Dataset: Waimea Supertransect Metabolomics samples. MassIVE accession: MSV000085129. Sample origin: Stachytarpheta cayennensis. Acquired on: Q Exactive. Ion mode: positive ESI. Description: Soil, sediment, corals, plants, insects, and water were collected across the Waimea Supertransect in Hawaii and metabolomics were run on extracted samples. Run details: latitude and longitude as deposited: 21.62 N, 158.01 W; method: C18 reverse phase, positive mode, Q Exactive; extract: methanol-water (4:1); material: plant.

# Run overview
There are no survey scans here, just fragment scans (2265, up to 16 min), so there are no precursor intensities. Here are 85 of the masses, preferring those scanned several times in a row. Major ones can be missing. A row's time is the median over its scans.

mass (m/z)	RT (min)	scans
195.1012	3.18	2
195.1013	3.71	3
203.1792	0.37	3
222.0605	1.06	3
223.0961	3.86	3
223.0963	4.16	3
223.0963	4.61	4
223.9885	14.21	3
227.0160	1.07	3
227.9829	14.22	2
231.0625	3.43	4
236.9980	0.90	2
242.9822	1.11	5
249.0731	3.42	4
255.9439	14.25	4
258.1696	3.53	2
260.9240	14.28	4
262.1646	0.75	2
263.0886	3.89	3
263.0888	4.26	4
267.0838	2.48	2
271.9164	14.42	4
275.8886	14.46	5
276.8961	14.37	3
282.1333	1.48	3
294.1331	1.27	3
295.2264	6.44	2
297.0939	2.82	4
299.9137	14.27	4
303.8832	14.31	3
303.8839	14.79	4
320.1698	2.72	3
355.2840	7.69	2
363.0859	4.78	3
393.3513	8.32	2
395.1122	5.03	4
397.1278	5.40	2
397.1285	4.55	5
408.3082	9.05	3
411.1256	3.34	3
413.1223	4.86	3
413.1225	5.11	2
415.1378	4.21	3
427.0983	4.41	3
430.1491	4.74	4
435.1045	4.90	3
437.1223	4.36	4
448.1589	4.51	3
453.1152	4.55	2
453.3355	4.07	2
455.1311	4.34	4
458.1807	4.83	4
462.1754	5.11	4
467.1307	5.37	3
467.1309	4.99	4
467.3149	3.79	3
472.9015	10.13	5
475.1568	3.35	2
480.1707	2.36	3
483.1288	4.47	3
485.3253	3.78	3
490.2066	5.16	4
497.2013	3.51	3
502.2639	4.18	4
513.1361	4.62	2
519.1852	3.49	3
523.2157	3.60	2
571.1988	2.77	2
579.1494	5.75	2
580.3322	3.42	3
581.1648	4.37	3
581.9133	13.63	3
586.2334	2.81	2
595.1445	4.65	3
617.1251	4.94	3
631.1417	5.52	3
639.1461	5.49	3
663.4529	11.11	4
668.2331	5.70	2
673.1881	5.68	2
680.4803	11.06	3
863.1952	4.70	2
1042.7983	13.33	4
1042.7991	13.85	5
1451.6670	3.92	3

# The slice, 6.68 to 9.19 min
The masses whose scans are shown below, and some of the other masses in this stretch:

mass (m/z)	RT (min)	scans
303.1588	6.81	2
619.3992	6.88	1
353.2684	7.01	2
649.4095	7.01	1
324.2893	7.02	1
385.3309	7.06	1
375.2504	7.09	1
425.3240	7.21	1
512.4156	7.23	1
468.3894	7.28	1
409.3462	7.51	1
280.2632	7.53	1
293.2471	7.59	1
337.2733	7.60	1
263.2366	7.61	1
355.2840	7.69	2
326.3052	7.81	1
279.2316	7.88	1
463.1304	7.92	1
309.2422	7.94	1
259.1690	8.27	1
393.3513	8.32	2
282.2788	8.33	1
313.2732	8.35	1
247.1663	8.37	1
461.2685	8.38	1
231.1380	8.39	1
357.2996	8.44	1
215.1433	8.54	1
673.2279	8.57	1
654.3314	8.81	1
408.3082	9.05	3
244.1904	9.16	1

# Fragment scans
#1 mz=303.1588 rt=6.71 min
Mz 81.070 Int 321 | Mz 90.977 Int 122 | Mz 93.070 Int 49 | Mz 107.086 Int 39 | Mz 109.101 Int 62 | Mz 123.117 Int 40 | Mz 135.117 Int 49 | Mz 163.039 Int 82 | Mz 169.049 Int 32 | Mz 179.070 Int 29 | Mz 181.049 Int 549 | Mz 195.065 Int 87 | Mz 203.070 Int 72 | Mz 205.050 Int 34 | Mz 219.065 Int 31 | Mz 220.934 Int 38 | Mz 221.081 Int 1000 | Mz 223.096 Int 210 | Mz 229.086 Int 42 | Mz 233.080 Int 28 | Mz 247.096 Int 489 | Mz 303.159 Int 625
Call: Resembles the [M+H]+ spectrum of Cannabidiorcol (C=C(C)C1CCC(C)=CC1c1c(O)cc(C)cc1O, m/z 259.1693); the precursor differs by +CO2. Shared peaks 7, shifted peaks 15. So [M+H]+ of C18H22O4. The formula is firmer than the structure.
Fragment ions: 81.070 C6H9+; 93.070 C7H9+; 107.086 C8H11+ (C10H12O4 lost); 109.101 C8H13+ (C10H10O4 lost); 123.117 C9H15+ (C9H8O4 lost); 135.117 C10H15+ (C8H8O4 lost); 169.049 C8H9O4+ (C10H14 lost); 179.070 C10H11O3+ (C8H12O lost); 181.049 C9H9O4+ (C9H14 lost); 195.065 C10H11O4+ (C8H12 lost); 205.050 C11H9O4+ (C7H14 lost); 219.065 C12H11O4+ (C6H12 lost); 221.081 C12H13O4+ (C6H10 lost); 223.096 C12H15O4+ (C6H8 lost); 229.086 C14H13O3+ (C4H10O lost); 247.096 C14H15O4+ (C4H8 lost); 303.159 C18H23O4+ precursor

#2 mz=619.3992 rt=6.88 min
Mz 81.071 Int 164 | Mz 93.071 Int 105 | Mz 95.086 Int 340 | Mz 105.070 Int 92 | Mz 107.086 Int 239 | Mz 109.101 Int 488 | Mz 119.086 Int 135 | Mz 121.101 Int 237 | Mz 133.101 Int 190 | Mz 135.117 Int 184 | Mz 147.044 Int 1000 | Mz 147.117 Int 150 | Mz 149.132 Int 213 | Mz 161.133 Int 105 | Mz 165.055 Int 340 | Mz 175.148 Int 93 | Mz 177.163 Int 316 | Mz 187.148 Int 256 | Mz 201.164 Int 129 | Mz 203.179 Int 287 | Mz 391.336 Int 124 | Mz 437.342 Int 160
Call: [M+H]+ of C39H54O6; a weak lead is 3-O-cis-Coumaroylmaslinic acid, CC1(C)CCC2(C(=O)O)CCC3(C)C(=CCC4C5(C)CC(O)C(OC(=O)C=Cc6ccc(O)cc6)C(C)(C)C5CCC43C)C2C1 or something close to it. (p = 0.51).
Possible structures for C39H54O6 [M+H]+ (probability): 3-O-cis-Coumaroylmaslinic acid, CC1(C)CCC2(C(=O)O)CCC3(C)C(=CCC4C5(C)CC(O)C(OC(=O)C=Cc6ccc(O)cc6)C(C)(C)C5CCC43C)C2C1 (0.12); CC1CCC2(C(=O)O)CCC3(C)C(=CCC4C5(C)CC(O)C(OC(=O)C=Cc6ccc(O)cc6)C(C)(C)C5CCC43C)C2C1C (0.07); coumaroylhederagenin, CC1(C)CCC2(C(=O)O)CCC3(C)C(=CCC4C5(C)CCC(O)C(C)(COC(=O)C=Cc6ccc(O)cc6)C5CCC43C)C2C1 (0.03); something else (0.78)
Fragment ions: 81.071 C6H9+; 93.071 C7H9+; 95.086 C7H11+; 105.070 C8H9+; 107.086 C8H11+; 109.101 C8H13+; 119.086 C9H11+; 121.101 C9H13+; 133.101 C10H13+; 135.117 C10H15+; 147.044 C9H7O2+; 147.117 C11H15+; 149.132 C11H17+; 161.133 C12H17+; 165.055 C9H9O3+; 175.148 C13H19+; 177.163 C13H21+; 187.148 C14H19+; 201.164 C15H21+; 203.179 C15H23+; 391.336 C29H43+; 437.342 C30H45O2+ (C9H10O4 lost)

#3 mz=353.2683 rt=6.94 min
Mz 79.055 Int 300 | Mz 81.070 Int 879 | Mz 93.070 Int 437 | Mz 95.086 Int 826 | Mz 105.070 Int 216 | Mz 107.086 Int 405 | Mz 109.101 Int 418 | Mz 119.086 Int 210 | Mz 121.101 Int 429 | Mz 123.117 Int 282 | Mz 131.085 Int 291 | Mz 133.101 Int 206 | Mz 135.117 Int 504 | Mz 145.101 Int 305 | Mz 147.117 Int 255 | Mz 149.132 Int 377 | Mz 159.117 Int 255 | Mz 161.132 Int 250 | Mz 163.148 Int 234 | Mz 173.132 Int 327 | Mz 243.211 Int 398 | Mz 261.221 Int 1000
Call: Lipid MG 18:3 (C21H36O4, [M+H]+); chains and positions are not fixed. (p = 0.93).
Fragment ions: 79.055 C6H7+; 81.070 C6H9+; 93.070 C7H9+; 95.086 C7H11+; 105.070 C8H9+; 107.086 C8H11+; 109.101 C8H13+; 119.086 C9H11+; 121.101 C9H13+; 123.117 C9H15+; 131.085 C10H11+; 133.101 C10H13+; 135.117 C10H15+; 145.101 C11H13+; 147.117 C11H15+; 149.132 C11H17+; 159.117 C12H15+; 161.132 C12H17+ (C9H20O4 lost); 163.148 C12H19+ (C9H18O4 lost); 173.132 C13H17+; 243.211 C18H27+; 261.221 C18H29O+ (C3H8O3 lost)

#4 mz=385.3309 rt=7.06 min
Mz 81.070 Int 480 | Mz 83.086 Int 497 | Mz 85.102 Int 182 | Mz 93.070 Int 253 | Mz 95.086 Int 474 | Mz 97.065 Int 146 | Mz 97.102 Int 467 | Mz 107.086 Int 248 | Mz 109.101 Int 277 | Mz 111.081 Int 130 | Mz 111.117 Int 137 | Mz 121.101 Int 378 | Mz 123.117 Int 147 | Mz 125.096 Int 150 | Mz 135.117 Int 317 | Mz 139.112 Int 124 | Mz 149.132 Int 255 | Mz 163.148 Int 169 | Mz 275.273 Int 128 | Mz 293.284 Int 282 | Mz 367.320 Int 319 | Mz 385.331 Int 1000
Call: Composition C23H45O4+; not identified further. (p = 1.00).
Fragment ions: 81.070 C6H9+; 83.086 C6H11+; 85.102 C6H13+; 93.070 C7H9+; 95.086 C7H11+; 97.065 C6H9O+; 97.102 C7H13+; 107.086 C8H11+; 109.101 C8H13+; 111.081 C7H11O+; 111.117 C8H15+; 121.101 C9H13+; 123.117 C9H15+; 125.096 C8H13O+; 135.117 C10H15+; 139.112 C9H15O+; 149.132 C11H17+; 163.148 C12H19+; 275.273 C20H35+; 293.284 C20H37O+ (C3H8O3 lost); 367.320 C23H43O3+ (H2O lost); 385.331 C23H45O4+ precursor

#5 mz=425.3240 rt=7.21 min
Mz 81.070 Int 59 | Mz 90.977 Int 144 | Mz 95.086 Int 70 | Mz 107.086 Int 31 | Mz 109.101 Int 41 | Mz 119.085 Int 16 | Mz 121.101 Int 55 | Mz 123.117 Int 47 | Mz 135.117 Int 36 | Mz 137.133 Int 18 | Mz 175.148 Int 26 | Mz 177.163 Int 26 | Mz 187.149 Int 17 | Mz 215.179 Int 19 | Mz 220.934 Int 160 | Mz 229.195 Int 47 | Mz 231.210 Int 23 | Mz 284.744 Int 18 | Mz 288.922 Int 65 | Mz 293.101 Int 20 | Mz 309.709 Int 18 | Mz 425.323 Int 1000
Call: Small ions: 137.133 C10H17+, 135.117 C10H15+, 123.117 C9H15+, 121.101 C9H13+, 109.101 C8H13+, 107.086 C8H11+, 95.086 C7H11+, 81.070 C6H9+. No formula scored well. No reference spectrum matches.

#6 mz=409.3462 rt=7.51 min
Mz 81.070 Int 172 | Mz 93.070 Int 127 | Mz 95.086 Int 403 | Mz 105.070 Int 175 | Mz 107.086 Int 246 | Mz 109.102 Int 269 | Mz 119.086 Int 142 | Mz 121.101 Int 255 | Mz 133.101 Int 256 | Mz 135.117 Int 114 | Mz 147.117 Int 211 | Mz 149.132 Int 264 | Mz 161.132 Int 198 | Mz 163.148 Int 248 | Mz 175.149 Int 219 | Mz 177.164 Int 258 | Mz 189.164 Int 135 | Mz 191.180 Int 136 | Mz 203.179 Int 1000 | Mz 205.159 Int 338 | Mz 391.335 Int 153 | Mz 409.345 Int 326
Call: Composition C29H45O+; not identified further. (p = 0.99).
Fragment ions: 81.070 C6H9+; 93.070 C7H9+; 95.086 C7H11+; 105.070 C8H9+; 107.086 C8H11+; 109.102 C8H13+; 119.086 C9H11+; 121.101 C9H13+; 133.101 C10H13+; 135.117 C10H15+; 147.117 C11H15+; 149.132 C11H17+; 161.132 C12H17+; 163.148 C12H19+; 175.149 C13H19+; 177.164 C13H21+; 189.164 C14H21+; 191.180 C14H23+; 203.179 C15H23+; 205.159 C14H21O+; 409.345 C29H45O+ precursor

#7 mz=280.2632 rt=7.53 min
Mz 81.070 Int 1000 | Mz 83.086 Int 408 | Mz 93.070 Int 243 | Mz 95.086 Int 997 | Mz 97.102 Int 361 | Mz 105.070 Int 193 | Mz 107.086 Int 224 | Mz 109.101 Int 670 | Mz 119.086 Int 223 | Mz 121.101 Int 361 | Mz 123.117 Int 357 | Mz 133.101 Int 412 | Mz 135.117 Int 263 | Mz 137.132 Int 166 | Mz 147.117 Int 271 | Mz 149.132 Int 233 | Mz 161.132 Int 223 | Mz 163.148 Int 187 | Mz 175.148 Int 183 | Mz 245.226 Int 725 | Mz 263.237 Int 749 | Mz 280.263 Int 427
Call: Composition C18H34NO+; not identified further. (p = 0.99).
Fragment ions: 81.070 C6H9+ (C12H25NO lost); 83.086 C6H11+ (C12H23NO lost); 93.070 C7H9+ (C11H25NO lost); 95.086 C7H11+ (C11H23NO lost); 97.102 C7H13+ (C11H21NO lost); 105.070 C8H9+; 107.086 C8H11+ (C10H23NO lost); 109.101 C8H13+ (C10H21NO lost); 119.086 C9H11+; 121.101 C9H13+ (C9H21NO lost); 123.117 C9H15+ (C9H19NO lost); 133.101 C10H13+; 135.117 C10H15+ (C8H19NO lost); 137.132 C10H17+ (C8H17NO lost); 147.117 C11H15+; 149.132 C11H17+ (C7H17NO lost); 163.148 C12H19+ (C6H15NO lost); 245.226 C18H29+ (H2O + NH3 lost); 263.237 C18H31O+ (NH3 lost); 280.263 C18H34NO+ precursor

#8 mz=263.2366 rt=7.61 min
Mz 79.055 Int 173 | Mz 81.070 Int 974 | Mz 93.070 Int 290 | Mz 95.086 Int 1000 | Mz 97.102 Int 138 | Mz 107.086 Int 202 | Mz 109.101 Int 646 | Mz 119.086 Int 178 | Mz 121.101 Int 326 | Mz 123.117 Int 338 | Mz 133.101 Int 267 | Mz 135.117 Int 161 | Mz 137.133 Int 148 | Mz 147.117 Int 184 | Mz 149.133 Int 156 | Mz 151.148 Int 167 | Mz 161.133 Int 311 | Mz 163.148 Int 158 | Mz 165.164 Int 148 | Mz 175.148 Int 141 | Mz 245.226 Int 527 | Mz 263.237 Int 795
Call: Composition C18H31O+; not identified further. (p = 1.00).
Fragment ions: 79.055 C6H7+ (C12H24O lost); 81.070 C6H9+ (C12H22O lost); 93.070 C7H9+ (C11H22O lost); 95.086 C7H11+ (C11H20O lost); 97.102 C7H13+ (C11H18O lost); 107.086 C8H11+ (C10H20O lost); 109.101 C8H13+ (C10H18O lost); 119.086 C9H11+ (C9H20O lost); 121.101 C9H13+ (C9H18O lost); 123.117 C9H15+ (C9H16O lost); 133.101 C10H13+ (C8H18O lost); 135.117 C10H15+ (C8H16O lost); 137.133 C10H17+ (C8H14O lost); 147.117 C11H15+ (C7H16O lost); 149.133 C11H17+ (C7H14O lost); 151.148 C11H19+ (C7H12O lost); 161.133 C12H17+ (C6H14O lost); 163.148 C12H19+ (C6H12O lost); 165.164 C12H21+ (C6H10O lost); 175.148 C13H19+ (C5H12O lost); 245.226 C18H29+ (H2O lost); 263.237 C18H31O+ precursor

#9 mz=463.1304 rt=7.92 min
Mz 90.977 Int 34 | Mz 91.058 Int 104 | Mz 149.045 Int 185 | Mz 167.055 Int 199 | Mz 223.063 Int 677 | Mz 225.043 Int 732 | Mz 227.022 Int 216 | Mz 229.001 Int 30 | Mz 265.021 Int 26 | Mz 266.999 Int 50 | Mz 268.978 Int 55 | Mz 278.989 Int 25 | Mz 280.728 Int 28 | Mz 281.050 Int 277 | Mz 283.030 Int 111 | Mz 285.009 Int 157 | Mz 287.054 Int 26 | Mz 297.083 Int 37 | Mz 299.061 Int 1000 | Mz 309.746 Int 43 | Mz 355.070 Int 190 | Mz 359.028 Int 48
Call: C23H25F3N2O5S, [M+H-2H2O]+, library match (level 2). SMILES CC1CN(c2ccc(OC(F)(F)F)cc2)CC(C)N1S(=O)(=O)c1cccc2c1CC(C(=O)O)C2.
Fragment ions: 91.058 C4H11S+; 281.050 C16H11NO2S+•; 283.030 C15H9NO3S+•; 297.083 C20H10FN2+; 299.061 C16H13NO3S+•; 355.070 C19H10F3N2O2+

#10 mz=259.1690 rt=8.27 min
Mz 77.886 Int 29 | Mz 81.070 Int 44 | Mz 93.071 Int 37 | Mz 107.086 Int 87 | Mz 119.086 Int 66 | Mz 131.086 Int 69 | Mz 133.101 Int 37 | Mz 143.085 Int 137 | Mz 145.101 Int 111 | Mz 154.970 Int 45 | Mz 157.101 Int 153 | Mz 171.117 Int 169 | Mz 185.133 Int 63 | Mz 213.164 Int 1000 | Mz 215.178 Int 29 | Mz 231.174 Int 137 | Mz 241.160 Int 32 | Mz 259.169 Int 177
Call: Composition C17H23O2+; not identified further. (p = 0.99).
Fragment ions: 81.070 C6H9+ (C11H14O2 lost); 107.086 C8H11+ (C9H12O2 lost); 119.086 C9H11+ (C8H12O2 lost); 131.086 C10H11+ (C7H12O2 lost); 143.085 C11H11+ (C6H12O2 lost); 145.101 C11H13+ (C6H10O2 lost); 157.101 C12H13+ (C5H10O2 lost); 171.117 C13H15+ (C4H8O2 lost); 185.133 C14H17+ (C3H6O2 lost); 213.164 C16H21+ (CH2O2 lost); 231.174 C16H23O+ (CO lost); 259.169 C17H23O2+ precursor

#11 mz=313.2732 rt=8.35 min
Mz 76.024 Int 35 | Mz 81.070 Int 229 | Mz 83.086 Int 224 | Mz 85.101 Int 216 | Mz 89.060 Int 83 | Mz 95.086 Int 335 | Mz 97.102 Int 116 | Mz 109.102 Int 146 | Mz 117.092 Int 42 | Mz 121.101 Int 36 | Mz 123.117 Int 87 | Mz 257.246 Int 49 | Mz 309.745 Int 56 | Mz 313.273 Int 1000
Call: Composition C19H37O3+; not identified further. (p = 1.00).
Fragment ions: 81.070 C6H9+; 83.086 C6H11+; 85.101 C6H13+; 95.086 C7H11+; 97.102 C7H13+; 109.102 C8H13+; 121.101 C9H13+; 123.117 C9H15+ (C10H22O3 lost); 313.273 C19H37O3+ precursor

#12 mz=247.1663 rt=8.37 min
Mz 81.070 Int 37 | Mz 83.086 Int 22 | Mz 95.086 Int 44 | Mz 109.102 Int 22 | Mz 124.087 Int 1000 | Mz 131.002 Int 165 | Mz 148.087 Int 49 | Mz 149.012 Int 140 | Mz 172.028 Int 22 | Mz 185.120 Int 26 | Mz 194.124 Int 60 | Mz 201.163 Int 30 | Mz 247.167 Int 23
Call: Composition C12H19N6+; not identified further. (p = 0.97).
Fragment ions: 95.086 C7H11+ (C5H8N6 lost); 124.087 C6H10N3+ (C6H9N3 lost); 148.087 C8H10N3+ (C4H9N3 lost); 247.167 C12H19N6+ precursor

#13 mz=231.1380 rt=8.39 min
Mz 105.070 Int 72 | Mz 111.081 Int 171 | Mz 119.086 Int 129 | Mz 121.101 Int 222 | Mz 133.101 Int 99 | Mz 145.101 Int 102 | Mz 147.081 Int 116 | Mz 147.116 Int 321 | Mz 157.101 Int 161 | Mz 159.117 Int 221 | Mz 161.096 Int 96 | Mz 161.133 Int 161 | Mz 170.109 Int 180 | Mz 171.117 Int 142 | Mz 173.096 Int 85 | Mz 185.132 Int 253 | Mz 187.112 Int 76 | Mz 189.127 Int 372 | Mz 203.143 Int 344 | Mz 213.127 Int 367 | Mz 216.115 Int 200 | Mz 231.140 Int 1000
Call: Composition C15H19O2+; not identified further. (p = 1.00).
Fragment ions: 105.070 C8H9+ (C7H10O2 lost); 111.081 C7H11O+ (C8H8O lost); 119.086 C9H11+ (C6H8O2 lost); 121.101 C9H13+ (C6H6O2 lost); 133.101 C10H13+ (C5H6O2 lost); 145.101 C11H13+ (C4H6O2 lost); 147.081 C10H11O+ (C5H8O lost); 147.116 C11H15+ (C4H4O2 lost); 157.101 C12H13+ (C3H6O2 lost); 159.117 C12H15+ (C3H4O2 lost); 161.096 C11H13O+ (C4H6O lost); 161.133 C12H17+ (C3H2O2 lost); 170.109 C13H14+•; 171.117 C13H15+ (C2H4O2 lost); 173.096 C12H13O+ (C3H6O lost); 185.132 C14H17+ (CH2O2 lost); 187.112 C13H15O+ (C2H4O lost); 189.127 C13H17O+ (C2H2O lost); 203.143 C14H19O+ (CO lost); 213.127 C15H17O+ (H2O lost); 216.115 C14H16O2+•; 231.140 C15H19O2+ precursor

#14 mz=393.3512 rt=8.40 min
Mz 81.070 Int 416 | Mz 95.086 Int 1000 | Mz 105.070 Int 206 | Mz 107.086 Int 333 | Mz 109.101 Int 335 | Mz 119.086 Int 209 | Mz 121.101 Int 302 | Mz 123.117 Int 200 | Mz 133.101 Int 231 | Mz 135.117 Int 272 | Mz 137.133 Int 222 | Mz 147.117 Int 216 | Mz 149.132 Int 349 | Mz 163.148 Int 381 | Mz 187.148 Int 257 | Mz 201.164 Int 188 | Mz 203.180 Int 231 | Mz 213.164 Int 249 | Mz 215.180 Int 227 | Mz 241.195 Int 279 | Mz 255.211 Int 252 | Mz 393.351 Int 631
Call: Tentative composition C29H45+. (p = 0.86).
Fragment ions: 81.070 C6H9+; 95.086 C7H11+; 105.070 C8H9+; 107.086 C8H11+; 109.101 C8H13+; 119.086 C9H11+; 121.101 C9H13+; 123.117 C9H15+; 133.101 C10H13+; 135.117 C10H15+; 137.133 C10H17+; 147.117 C11H15+; 149.132 C11H17+; 163.148 C12H19+; 187.148 C14H19+; 201.164 C15H21+ (C14H24 lost); 203.180 C15H23+ (C14H22 lost); 213.164 C16H21+ (C13H24 lost); 215.180 C16H23+ (C13H22 lost); 241.195 C18H25+ (C11H20 lost); 255.211 C19H27+ (C10H18 lost); 393.351 C29H45+ precursor

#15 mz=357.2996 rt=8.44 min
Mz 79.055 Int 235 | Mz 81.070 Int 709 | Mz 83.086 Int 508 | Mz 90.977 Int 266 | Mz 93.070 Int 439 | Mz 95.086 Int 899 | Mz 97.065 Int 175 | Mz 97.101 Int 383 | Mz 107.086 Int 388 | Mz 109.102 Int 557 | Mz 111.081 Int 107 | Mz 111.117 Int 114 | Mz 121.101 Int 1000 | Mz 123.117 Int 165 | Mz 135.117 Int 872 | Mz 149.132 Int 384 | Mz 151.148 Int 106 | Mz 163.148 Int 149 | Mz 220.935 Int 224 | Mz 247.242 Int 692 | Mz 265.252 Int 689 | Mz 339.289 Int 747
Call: MG 18:1, C21H40O4, [M+H]+ (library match).
Fragment ions: 81.070 C6H9+; 83.086 C6H11+; 93.070 C7H9+; 95.086 C7H11+; 97.065 C6H9O+; 97.101 C7H13+; 107.086 C8H11+; 109.102 C8H13+; 111.081 C7H11O+; 111.117 C8H15+; 121.101 C9H13+; 123.117 C9H15+; 135.117 C10H15+; 149.132 C11H17+; 151.148 C11H19+; 163.148 C12H19+; 247.242 C18H31+; 265.252 C18H33O+ (C3H8O3 lost); 339.289 C21H39O3+ (H2O lost)

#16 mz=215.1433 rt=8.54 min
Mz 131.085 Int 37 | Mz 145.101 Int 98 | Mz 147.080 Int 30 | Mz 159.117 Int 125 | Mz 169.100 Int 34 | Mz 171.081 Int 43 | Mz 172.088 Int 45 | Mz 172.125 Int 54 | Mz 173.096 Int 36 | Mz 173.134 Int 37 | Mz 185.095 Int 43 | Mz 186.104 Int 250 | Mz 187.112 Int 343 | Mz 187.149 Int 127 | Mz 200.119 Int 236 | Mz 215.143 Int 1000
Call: Composition C15H19O+; not identified further. (p = 1.00).
Fragment ions: 131.085 C10H11+ (C5H8O lost); 145.101 C11H13+ (C4H6O lost); 147.080 C10H11O+ (C5H8 lost); 159.117 C12H15+ (C3H4O lost); 169.100 C13H13+ (C2H6O lost); 171.081 C12H11O+ (C3H8 lost); 172.088 C12H12O+•; 172.125 C13H16+•; 173.096 C12H13O+ (C3H6 lost); 186.104 C13H14O+•; 187.112 C13H15O+ (C2H4 lost); 187.149 C14H19+ (CO lost); 200.119 C14H16O+•; 215.143 C15H19O+ precursor

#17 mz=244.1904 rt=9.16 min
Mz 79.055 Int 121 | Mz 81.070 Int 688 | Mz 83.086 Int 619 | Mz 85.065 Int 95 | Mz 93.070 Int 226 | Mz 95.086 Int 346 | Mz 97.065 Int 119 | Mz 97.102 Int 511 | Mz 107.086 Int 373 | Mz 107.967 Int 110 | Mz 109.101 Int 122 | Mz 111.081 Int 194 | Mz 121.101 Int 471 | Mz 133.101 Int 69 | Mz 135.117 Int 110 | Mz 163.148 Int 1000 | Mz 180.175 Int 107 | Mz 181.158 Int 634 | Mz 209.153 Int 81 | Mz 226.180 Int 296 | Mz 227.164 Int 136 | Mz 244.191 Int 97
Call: Composition C13H26NO3+; not identified further. (p = 1.00).
Fragment ions: 79.055 C6H7+; 81.070 C6H9+ (C7H17NO3 lost); 83.086 C6H11+ (C7H15NO3 lost); 85.065 C5H9O+ (C8H17NO2 lost); 93.070 C7H9+; 95.086 C7H11+ (C6H15NO3 lost); 97.065 C6H9O+ (C7H17NO2 lost); 97.102 C7H13+ (C6H13NO3 lost); 107.086 C8H11+; 109.101 C8H13+ (C5H13NO3 lost); 111.081 C7H11O+ (C6H15NO2 lost); 121.101 C9H13+; 133.101 C10H13+; 135.117 C10H15+; 163.148 C12H19+; 180.175 C12H22N+ (CH2O2 + H2O lost); 181.158 C12H21O+ (CH5NO2 lost); 209.153 C13H21O2+ (H2O + NH3 lost); 226.180 C13H24NO2+ (H2O lost); 227.164 C13H23O3+ (NH3 lost); 244.191 C13H26NO3+ precursor

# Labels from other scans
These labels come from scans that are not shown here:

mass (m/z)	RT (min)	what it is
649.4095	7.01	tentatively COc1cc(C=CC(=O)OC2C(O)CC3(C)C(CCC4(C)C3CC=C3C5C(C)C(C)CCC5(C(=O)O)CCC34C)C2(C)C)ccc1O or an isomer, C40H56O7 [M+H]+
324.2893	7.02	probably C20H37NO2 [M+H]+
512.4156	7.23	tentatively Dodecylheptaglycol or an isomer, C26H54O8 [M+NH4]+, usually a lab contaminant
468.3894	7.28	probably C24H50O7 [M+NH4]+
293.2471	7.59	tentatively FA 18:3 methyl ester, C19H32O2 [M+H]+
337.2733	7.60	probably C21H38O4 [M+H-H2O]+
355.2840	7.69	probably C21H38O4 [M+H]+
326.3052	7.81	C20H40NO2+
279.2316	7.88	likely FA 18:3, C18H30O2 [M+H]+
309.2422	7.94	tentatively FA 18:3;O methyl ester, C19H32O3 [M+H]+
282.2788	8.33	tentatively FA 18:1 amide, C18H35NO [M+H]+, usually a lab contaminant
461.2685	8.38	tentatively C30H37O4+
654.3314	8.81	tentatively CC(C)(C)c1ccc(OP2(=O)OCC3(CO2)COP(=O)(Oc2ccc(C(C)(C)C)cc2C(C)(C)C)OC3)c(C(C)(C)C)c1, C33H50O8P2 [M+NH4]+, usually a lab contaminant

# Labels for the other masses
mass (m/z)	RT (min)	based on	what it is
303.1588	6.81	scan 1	probably C18H22O4 [M+H]+
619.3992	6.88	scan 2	tentatively 3-O-cis-Coumaroylmaslinic acid or an isomer, C39H54O6 [M+H]+
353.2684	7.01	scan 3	MG 18:3, C21H36O4 [M+H]+
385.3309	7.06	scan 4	C23H45O4+
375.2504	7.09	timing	probably [M+Na]+ of the molecule that gives 353.2684 (MG 18:3)
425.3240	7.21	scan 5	unknown
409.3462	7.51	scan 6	C29H45O+
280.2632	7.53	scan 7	C18H34NO+
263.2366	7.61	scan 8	C18H31O+
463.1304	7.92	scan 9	putatively CC1CN(c2ccc(OC(F)(F)F)cc2)CC(C)N1S(=O)(=O)c1cccc2c1CC(C(=O)O)C2, C23H25F3N2O5S [M+H-2H2O]+
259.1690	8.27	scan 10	C17H23O2+
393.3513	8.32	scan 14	tentatively C29H45+
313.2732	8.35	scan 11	C19H37O3+
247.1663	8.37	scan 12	C12H19N6+
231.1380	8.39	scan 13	C15H19O2+
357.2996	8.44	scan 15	putatively MG 18:1, C21H40O4 [M+H]+
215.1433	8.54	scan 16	C15H19O+
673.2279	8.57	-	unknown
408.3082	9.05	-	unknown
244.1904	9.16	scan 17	C13H26NO3+

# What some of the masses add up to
- At 7.01 min, 2 masses probably come from one molecule, MG 18:3 (C21H36O4): 353.2684 [M+H]+ and 375.2504 [M+Na]+.